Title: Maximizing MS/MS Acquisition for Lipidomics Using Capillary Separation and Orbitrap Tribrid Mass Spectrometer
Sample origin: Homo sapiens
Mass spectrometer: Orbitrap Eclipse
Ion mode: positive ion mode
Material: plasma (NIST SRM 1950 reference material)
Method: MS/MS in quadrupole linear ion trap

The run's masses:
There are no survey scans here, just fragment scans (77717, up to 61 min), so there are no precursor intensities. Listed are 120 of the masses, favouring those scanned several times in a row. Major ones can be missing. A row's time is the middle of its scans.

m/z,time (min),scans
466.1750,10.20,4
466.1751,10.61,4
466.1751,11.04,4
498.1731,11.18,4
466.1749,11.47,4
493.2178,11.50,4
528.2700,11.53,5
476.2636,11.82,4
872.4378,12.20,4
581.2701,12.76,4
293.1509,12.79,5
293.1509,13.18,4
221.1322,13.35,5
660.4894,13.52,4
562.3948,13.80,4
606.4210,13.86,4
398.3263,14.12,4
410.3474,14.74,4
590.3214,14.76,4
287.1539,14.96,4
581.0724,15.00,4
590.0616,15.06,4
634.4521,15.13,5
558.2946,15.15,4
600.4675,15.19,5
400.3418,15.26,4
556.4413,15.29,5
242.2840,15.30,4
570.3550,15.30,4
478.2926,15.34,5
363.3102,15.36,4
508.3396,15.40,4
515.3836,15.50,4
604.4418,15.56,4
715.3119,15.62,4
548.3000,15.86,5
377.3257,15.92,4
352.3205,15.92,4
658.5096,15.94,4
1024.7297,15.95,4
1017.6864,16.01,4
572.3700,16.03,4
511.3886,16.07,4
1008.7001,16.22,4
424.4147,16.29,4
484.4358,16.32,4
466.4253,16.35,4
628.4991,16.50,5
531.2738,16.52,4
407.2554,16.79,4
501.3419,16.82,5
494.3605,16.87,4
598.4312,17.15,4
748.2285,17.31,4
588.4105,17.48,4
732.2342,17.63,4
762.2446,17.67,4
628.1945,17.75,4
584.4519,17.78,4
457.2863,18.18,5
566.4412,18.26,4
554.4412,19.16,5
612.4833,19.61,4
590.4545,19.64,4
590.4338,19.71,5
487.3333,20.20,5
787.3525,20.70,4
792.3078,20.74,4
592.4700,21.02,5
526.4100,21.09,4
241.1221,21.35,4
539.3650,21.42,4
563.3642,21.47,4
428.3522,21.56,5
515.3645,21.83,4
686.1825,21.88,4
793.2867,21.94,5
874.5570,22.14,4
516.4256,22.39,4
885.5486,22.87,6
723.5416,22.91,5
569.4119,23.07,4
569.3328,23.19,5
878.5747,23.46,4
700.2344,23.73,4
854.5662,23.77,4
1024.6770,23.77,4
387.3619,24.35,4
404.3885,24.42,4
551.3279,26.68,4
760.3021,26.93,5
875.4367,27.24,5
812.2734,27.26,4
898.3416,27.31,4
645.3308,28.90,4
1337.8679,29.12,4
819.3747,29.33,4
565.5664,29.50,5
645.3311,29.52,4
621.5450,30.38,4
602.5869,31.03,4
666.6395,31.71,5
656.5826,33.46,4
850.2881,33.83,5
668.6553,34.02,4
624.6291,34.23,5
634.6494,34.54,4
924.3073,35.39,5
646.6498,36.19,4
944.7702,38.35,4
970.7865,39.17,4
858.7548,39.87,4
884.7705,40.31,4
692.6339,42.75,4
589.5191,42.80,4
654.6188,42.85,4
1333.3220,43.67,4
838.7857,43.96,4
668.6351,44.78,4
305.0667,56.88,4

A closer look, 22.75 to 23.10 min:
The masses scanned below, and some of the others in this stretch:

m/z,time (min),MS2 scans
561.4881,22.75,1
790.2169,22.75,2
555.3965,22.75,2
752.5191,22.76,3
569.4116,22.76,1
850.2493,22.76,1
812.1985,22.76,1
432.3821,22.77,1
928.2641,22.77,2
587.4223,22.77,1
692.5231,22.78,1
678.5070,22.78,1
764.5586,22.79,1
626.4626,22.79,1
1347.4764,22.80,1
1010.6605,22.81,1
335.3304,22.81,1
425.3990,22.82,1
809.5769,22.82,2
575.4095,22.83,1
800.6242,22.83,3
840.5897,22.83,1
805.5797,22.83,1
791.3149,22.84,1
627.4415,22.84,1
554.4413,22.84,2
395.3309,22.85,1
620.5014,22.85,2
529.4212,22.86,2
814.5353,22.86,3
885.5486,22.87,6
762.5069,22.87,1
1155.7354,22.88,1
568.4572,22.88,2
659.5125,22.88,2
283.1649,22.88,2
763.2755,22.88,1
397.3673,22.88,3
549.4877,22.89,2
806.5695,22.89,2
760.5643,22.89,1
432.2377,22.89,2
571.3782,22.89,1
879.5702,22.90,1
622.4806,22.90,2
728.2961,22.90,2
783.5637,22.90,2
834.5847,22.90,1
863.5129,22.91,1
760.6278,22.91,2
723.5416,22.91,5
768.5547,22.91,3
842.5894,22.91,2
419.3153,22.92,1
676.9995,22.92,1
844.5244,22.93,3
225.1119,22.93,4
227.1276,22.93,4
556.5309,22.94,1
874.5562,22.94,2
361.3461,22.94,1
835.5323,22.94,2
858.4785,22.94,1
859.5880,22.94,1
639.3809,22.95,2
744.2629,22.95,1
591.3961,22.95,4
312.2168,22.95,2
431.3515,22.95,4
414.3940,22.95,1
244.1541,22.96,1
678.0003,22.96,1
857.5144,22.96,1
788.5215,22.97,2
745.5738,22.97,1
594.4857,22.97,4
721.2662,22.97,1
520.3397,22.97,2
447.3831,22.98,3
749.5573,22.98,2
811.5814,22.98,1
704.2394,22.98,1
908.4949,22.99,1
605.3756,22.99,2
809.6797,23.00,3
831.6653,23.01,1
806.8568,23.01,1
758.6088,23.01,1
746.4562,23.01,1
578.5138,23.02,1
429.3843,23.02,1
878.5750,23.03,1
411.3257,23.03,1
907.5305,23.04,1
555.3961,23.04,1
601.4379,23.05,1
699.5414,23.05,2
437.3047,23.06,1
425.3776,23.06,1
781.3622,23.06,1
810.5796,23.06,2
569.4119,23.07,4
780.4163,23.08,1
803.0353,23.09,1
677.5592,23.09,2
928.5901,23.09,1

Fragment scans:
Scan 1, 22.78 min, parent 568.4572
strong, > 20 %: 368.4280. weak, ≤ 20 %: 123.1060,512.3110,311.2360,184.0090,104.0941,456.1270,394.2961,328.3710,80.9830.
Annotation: Ion formula probably C33H62NO6+. A better scan would help confirm this.

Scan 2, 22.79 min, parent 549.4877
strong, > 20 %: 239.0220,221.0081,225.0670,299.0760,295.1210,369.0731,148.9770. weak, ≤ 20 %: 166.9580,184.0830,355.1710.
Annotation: Ion formula probably C35H65O4+. A better scan would help confirm this. Some main peaks are unassigned, so the spectrum may be mixed.

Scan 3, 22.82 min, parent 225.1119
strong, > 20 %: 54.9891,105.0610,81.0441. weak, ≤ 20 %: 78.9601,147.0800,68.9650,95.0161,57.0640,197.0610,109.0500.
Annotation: Ion formula C12H17O4+; adduct and structure open. A better scan would help confirm this. Some main peaks are unassigned, so the spectrum may be mixed.

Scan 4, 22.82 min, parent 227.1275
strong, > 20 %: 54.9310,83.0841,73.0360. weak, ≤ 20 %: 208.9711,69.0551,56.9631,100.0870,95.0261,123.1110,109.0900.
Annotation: Ion formula C12H19O4+; adduct and structure open. A better scan would help confirm this. Some main peaks are unassigned, so the spectrum may be mixed.

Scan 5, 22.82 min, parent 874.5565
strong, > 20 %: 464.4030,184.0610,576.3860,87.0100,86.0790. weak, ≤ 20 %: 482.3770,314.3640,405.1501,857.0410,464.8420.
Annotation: Ion formula probably C47H82NNaO10P+. This ion alone may not settle the call.

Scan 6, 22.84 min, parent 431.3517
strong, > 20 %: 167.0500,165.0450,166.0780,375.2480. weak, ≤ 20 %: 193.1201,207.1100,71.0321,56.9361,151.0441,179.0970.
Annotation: Ion formula probably C28H47O3+. A better scan would help confirm this.

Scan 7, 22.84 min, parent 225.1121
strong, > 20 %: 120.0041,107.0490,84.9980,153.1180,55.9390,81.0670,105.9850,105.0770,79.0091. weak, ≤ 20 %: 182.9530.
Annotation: Ion formula probably C12H17O4+. Some main peaks are unassigned, so the spectrum may be mixed.

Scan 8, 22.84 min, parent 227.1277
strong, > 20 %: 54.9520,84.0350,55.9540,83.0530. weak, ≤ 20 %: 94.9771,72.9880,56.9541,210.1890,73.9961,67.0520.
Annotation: Ion formula C12H19O4+; adduct and structure open. A better scan would help confirm this. Some main peaks are unassigned, so the spectrum may be mixed.

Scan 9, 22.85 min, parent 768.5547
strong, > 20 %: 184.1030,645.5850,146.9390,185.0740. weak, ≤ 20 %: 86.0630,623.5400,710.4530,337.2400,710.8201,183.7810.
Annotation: Ion formula probably C43H79NO8P+. Some main peaks are unassigned, so the spectrum may be mixed.

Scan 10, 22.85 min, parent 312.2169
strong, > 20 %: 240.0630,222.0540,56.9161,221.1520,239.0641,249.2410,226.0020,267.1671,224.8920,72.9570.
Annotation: Ion formula probably C17H30NO4+. Some main peaks are unassigned, so the spectrum may be mixed.

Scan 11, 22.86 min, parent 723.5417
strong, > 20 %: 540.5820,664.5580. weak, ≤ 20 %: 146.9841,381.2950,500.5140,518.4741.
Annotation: Ion formula probably C39H77N2NaO6P+. A better scan would help confirm this.

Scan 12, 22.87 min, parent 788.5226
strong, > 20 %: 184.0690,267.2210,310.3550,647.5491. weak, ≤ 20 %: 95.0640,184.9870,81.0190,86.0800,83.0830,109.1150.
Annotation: Ion formula probably C45H75NO8P+.

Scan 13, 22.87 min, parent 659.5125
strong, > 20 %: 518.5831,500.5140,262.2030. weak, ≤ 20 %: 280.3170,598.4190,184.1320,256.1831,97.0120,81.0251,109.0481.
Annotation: Ion formula C36H72N2O6P+; adduct and structure open. A better scan would help confirm this.

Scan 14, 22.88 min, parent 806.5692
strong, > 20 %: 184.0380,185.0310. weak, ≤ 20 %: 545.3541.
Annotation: Ion C46H81NO8P+, likely [M+H]+ of C46H80NO8P; structure open. Class: Glycerophospholipids.
Annotated peaks:
- 184.0380 C11H6NO2+
- 185.0310 C7H7NO5+•

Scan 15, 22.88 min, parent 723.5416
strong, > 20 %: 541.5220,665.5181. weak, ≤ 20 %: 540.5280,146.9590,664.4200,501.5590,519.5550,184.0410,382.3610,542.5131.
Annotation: Probably SM 34:2;O2, C39H77N2O6P, as [M+Na]+. A better scan would help confirm this.
Annotated peaks:
- 146.9590 C2N2O4P+

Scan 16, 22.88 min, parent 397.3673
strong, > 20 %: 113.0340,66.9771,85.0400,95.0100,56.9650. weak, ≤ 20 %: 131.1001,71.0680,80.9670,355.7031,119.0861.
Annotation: Ion formula C25H49O3+; adduct and structure open. A better scan would help confirm this. Some main peaks are unassigned, so the spectrum may be mixed.

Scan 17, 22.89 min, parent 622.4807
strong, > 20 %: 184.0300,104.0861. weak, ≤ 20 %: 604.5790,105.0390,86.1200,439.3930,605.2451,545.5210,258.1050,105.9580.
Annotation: Ion formula probably C33H69NO7P+. A better scan would help confirm this.

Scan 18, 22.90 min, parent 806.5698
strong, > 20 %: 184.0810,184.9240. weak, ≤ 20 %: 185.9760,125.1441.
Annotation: Ion formula probably C46H81NO8P+.

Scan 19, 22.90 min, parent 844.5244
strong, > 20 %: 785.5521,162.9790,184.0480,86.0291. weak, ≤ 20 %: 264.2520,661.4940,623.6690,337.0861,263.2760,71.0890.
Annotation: Ion formula probably C46H80KNO8P+. This ion alone may not settle the call.

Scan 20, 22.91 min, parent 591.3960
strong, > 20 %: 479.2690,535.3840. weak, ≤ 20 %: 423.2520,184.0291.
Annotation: Ion C38H56O3P+, likely [M+H]+ of C38H55O3P; structure open. Class: Benzene and substituted derivatives. A better scan would help confirm this.
Annotated peaks:
- 479.2690 C30H40O3P+
Possible structures for C38H55O3P [M+H]+ (probability):
- (4-tert-butylphenyl) bis(2,4-ditert-butylphenyl) phosphite, CC(C)(C)c1ccc(OP(Oc2ccc(C(C)(C)C)cc2C(C)(C)C)Oc2ccc(C(C)(C)C)cc2C(C)(C)C)cc1 10%
- something else 90%

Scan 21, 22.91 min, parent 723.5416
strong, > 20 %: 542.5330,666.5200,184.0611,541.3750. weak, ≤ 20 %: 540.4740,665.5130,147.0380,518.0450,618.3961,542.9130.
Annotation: Ion formula probably C39H77N2NaO6P+. Class: Sphingolipids. A better scan would help confirm this.
Annotated peaks:
- 541.3750 C29H54N2O5P+
- 665.5130 C39H72NO5P+•

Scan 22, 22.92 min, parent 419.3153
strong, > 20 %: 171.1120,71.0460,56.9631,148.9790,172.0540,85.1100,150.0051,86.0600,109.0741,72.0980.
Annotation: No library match. Formula: undetermined.

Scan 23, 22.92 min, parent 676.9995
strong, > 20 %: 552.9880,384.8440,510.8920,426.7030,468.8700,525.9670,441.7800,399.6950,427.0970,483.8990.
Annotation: Reads as inorganic or metal-containing ion.

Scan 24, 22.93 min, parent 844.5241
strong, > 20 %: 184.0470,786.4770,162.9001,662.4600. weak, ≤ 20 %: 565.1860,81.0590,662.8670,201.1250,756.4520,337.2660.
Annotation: Ion formula probably C46H80KNO8P+. This ion alone may not settle the call. Some main peaks are unassigned, so the spectrum may be mixed.

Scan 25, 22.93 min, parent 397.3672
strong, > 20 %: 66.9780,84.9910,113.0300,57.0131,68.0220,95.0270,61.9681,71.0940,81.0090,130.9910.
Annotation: Ion formula C25H49O3+; adduct and structure open. A better scan would help confirm this. Some main peaks are unassigned, so the spectrum may be mixed.

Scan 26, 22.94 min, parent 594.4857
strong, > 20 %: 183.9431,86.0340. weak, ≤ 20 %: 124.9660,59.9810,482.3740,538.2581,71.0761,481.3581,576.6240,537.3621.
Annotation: Ion formula probably C32H69NO6P+. A better scan would help confirm this.

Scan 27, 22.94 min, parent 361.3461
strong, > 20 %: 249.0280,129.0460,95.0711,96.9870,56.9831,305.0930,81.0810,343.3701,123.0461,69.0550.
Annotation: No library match. Formula: undetermined.

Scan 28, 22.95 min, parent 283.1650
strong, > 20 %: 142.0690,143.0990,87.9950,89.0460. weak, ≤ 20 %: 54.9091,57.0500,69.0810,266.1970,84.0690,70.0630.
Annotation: Ion formula probably C14H23N2O4+. A better scan would help confirm this. Some main peaks are unassigned, so the spectrum may be mixed.

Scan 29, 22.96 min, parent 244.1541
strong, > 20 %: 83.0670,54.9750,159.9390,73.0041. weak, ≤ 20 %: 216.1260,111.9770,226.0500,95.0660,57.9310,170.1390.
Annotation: Ion formula probably C12H22NO4+. A better scan would help confirm this. Some main peaks are unassigned, so the spectrum may be mixed.

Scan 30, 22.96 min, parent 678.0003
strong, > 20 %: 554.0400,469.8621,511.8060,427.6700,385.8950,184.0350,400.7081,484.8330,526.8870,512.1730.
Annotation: Reads as inorganic or metal-containing ion.

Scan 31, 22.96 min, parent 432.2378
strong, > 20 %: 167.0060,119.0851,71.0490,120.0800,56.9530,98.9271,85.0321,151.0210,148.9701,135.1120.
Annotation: Ion formula probably C24H34NO6+. Some main peaks are unassigned, so the spectrum may be mixed.

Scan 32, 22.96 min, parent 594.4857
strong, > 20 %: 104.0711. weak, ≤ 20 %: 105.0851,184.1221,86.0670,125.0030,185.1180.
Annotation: A weak lead: LPC O-24:0, C32H68NO6P, [M+H]+. A better scan would help confirm this.
Annotated peaks:
- 104.0711 C4H10NO2+

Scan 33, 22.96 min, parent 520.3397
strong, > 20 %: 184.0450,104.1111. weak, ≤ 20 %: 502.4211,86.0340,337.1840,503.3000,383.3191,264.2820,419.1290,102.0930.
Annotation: Ion formula probably C26H51NO7P+.

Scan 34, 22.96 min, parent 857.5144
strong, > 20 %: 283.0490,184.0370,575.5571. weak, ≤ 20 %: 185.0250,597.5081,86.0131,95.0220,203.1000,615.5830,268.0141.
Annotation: Lipid PI 34:2 (C43H79O13P, [M+Na]+); chains and positions are not fixed. This ion alone may not settle the call.
Annotated peaks:
- 184.0370 C8H8O5+•
- 597.5081 C36H69O6+

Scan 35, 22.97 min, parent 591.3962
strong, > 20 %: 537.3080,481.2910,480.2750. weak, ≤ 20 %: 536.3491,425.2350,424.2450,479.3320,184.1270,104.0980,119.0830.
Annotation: Ion formula probably C38H56O3P+. A better scan would help confirm this.

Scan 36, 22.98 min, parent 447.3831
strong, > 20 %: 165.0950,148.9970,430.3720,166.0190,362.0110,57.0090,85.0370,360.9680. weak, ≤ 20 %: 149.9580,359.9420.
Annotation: Ion formula probably C29H51O3+. Some main peaks are unassigned, so the spectrum may be mixed.

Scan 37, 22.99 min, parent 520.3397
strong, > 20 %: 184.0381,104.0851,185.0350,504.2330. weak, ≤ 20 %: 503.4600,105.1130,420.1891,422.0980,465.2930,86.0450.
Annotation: Ion formula probably C26H51NO7P+. Some main peaks are unassigned, so the spectrum may be mixed.

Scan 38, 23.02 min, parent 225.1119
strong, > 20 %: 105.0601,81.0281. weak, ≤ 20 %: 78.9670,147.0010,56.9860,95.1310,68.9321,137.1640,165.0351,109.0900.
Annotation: Ion formula C12H17O4+; adduct and structure open. A better scan would help confirm this.

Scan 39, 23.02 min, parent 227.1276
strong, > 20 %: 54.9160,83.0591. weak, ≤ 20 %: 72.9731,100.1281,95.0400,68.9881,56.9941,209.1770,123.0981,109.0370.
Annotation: Ion formula C12H19O4+; adduct and structure open. A better scan would help confirm this. Some main peaks are unassigned, so the spectrum may be mixed.

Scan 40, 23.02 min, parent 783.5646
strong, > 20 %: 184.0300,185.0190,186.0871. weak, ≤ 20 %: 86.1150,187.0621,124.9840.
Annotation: A weak lead: PE 38:5, C43H76NO8P, [M+NH4]+.
Annotated peaks:
- 185.0190 C6H5N2O5+

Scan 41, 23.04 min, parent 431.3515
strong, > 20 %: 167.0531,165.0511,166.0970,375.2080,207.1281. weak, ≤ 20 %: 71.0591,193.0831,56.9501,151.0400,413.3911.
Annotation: Ion formula probably C28H47O3+. A better scan would help confirm this. Some main peaks are unassigned, so the spectrum may be mixed.

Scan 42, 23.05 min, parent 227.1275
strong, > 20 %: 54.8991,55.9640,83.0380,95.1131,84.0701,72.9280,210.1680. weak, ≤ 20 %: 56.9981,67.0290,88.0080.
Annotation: Ion formula C12H19O4+; adduct and structure open. A better scan would help confirm this. Some main peaks are unassigned, so the spectrum may be mixed.

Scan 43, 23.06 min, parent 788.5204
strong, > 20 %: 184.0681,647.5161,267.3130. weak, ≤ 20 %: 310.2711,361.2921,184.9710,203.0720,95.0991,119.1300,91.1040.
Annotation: Ion formula probably C45H75NO8P+. A better scan would help confirm this. Some main peaks are unassigned, so the spectrum may be mixed.

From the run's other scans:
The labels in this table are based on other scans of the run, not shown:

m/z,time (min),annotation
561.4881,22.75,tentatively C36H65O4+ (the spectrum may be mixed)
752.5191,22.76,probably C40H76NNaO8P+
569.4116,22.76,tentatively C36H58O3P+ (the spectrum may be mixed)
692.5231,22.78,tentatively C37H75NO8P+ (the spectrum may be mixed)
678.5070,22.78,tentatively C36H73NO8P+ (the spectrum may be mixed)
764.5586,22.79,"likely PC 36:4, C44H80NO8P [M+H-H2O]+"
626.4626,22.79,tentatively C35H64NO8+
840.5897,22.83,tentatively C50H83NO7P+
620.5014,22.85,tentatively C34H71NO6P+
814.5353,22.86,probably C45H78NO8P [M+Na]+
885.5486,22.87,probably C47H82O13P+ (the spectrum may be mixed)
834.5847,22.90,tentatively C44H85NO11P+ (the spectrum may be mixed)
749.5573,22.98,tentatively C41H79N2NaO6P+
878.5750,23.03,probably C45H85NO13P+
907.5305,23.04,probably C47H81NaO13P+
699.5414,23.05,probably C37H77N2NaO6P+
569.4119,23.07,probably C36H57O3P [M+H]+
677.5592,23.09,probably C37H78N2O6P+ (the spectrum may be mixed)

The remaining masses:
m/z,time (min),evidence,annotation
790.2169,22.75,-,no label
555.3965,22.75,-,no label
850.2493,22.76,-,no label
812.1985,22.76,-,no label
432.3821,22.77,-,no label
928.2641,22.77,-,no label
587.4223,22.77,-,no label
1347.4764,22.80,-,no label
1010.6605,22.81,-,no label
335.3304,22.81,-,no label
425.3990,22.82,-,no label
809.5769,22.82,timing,probably [M+NH4]+ of the molecule that gives 814.5353 (C45H78NO8P)
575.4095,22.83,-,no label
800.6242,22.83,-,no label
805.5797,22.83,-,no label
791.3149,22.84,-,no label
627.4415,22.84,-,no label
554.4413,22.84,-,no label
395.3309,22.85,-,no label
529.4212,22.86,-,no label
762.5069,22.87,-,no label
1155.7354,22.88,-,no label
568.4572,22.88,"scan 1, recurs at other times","tentatively C33H62NO6+ (perhaps background, or a peak's tail)"
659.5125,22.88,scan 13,probably C36H72N2O6P+
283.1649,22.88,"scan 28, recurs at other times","tentatively C14H23N2O4+ (the spectrum may be mixed) (perhaps background, or a peak's tail)"
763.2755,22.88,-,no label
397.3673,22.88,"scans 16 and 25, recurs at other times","probably C25H49O3+ (the spectrum may be mixed) (perhaps background, or a peak's tail)"
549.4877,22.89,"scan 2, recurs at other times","tentatively C35H65O4+ (the spectrum may be mixed) (perhaps background, or a peak's tail)"
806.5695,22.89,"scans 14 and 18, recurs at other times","probably C46H80NO8P [M+H]+ (perhaps background, or a peak's tail)"
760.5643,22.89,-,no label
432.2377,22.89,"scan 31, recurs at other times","tentatively C24H34NO6+ (the spectrum may be mixed) (perhaps background, or a peak's tail)"
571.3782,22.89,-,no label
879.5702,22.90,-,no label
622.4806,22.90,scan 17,tentatively C33H69NO7P+
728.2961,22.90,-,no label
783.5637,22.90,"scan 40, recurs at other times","tentatively PE 38:5, C43H76NO8P [M+NH4]+ (perhaps background, or a peak's tail)"
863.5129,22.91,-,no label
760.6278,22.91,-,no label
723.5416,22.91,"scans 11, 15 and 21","likely SM 34:2;O2, C39H77N2O6P [M+Na]+"
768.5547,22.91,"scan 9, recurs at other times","tentatively C43H79NO8P+ (the spectrum may be mixed) (perhaps background, or a peak's tail)"
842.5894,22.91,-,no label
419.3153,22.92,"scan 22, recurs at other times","no label (perhaps background, or a peak's tail)"
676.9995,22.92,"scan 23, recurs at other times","probably an inorganic or metal-containing ion (perhaps background, or a peak's tail)"
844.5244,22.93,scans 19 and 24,tentatively C46H80KNO8P+
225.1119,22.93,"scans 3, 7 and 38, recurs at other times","probably C12H17O4+ (the spectrum may be mixed) (perhaps background, or a peak's tail)"
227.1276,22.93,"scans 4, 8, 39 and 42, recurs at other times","probably C12H19O4+ (the spectrum may be mixed) (perhaps background, or a peak's tail)"
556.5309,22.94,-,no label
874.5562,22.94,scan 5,tentatively C47H82NNaO10P+
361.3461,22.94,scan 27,no label
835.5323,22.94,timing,probably [M+H]+ of the molecule that gives 857.5144 (likely PI 34:2)
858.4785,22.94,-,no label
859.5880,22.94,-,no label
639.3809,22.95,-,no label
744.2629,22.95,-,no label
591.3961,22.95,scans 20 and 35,probably C38H55O3P [M+H]+
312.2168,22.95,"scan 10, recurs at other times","tentatively C17H30NO4+ (the spectrum may be mixed) (perhaps background, or a peak's tail)"
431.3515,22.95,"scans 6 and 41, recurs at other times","tentatively C28H47O3+ (perhaps background, or a peak's tail)"
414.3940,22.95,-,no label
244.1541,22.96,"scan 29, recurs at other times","tentatively C12H22NO4+ (the spectrum may be mixed) (perhaps background, or a peak's tail)"
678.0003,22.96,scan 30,probably an inorganic or metal-containing ion
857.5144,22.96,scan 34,"likely PI 34:2, C43H79O13P [M+Na]+"
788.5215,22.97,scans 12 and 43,tentatively C45H75NO8P+
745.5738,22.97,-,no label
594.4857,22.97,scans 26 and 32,"tentatively LPC O-24:0, C32H68NO6P [M+H]+"
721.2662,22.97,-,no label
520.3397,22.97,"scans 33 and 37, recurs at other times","tentatively C26H51NO7P+ (perhaps background, or a peak's tail)"
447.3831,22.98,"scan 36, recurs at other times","tentatively C29H51O3+ (the spectrum may be mixed) (perhaps background, or a peak's tail)"
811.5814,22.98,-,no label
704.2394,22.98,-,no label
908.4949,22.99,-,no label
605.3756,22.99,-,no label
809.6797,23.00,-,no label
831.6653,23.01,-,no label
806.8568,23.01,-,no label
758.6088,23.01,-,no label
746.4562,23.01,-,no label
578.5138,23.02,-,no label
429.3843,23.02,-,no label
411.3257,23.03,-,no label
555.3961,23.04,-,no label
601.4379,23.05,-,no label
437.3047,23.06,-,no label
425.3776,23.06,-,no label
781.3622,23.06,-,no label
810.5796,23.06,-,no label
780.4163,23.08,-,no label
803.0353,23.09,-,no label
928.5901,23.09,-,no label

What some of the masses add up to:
- At 22.86 min, 2 masses probably come from one molecule, C45H78NO8P: 814.5353 [M+Na]+ and 809.5769 [M+NH4]+.
- At 22.96 min, 2 masses probably come from one molecule, likely PI 34:2 (C43H79O13P): 857.5144 [M+Na]+ and 835.5323 [M+H]+.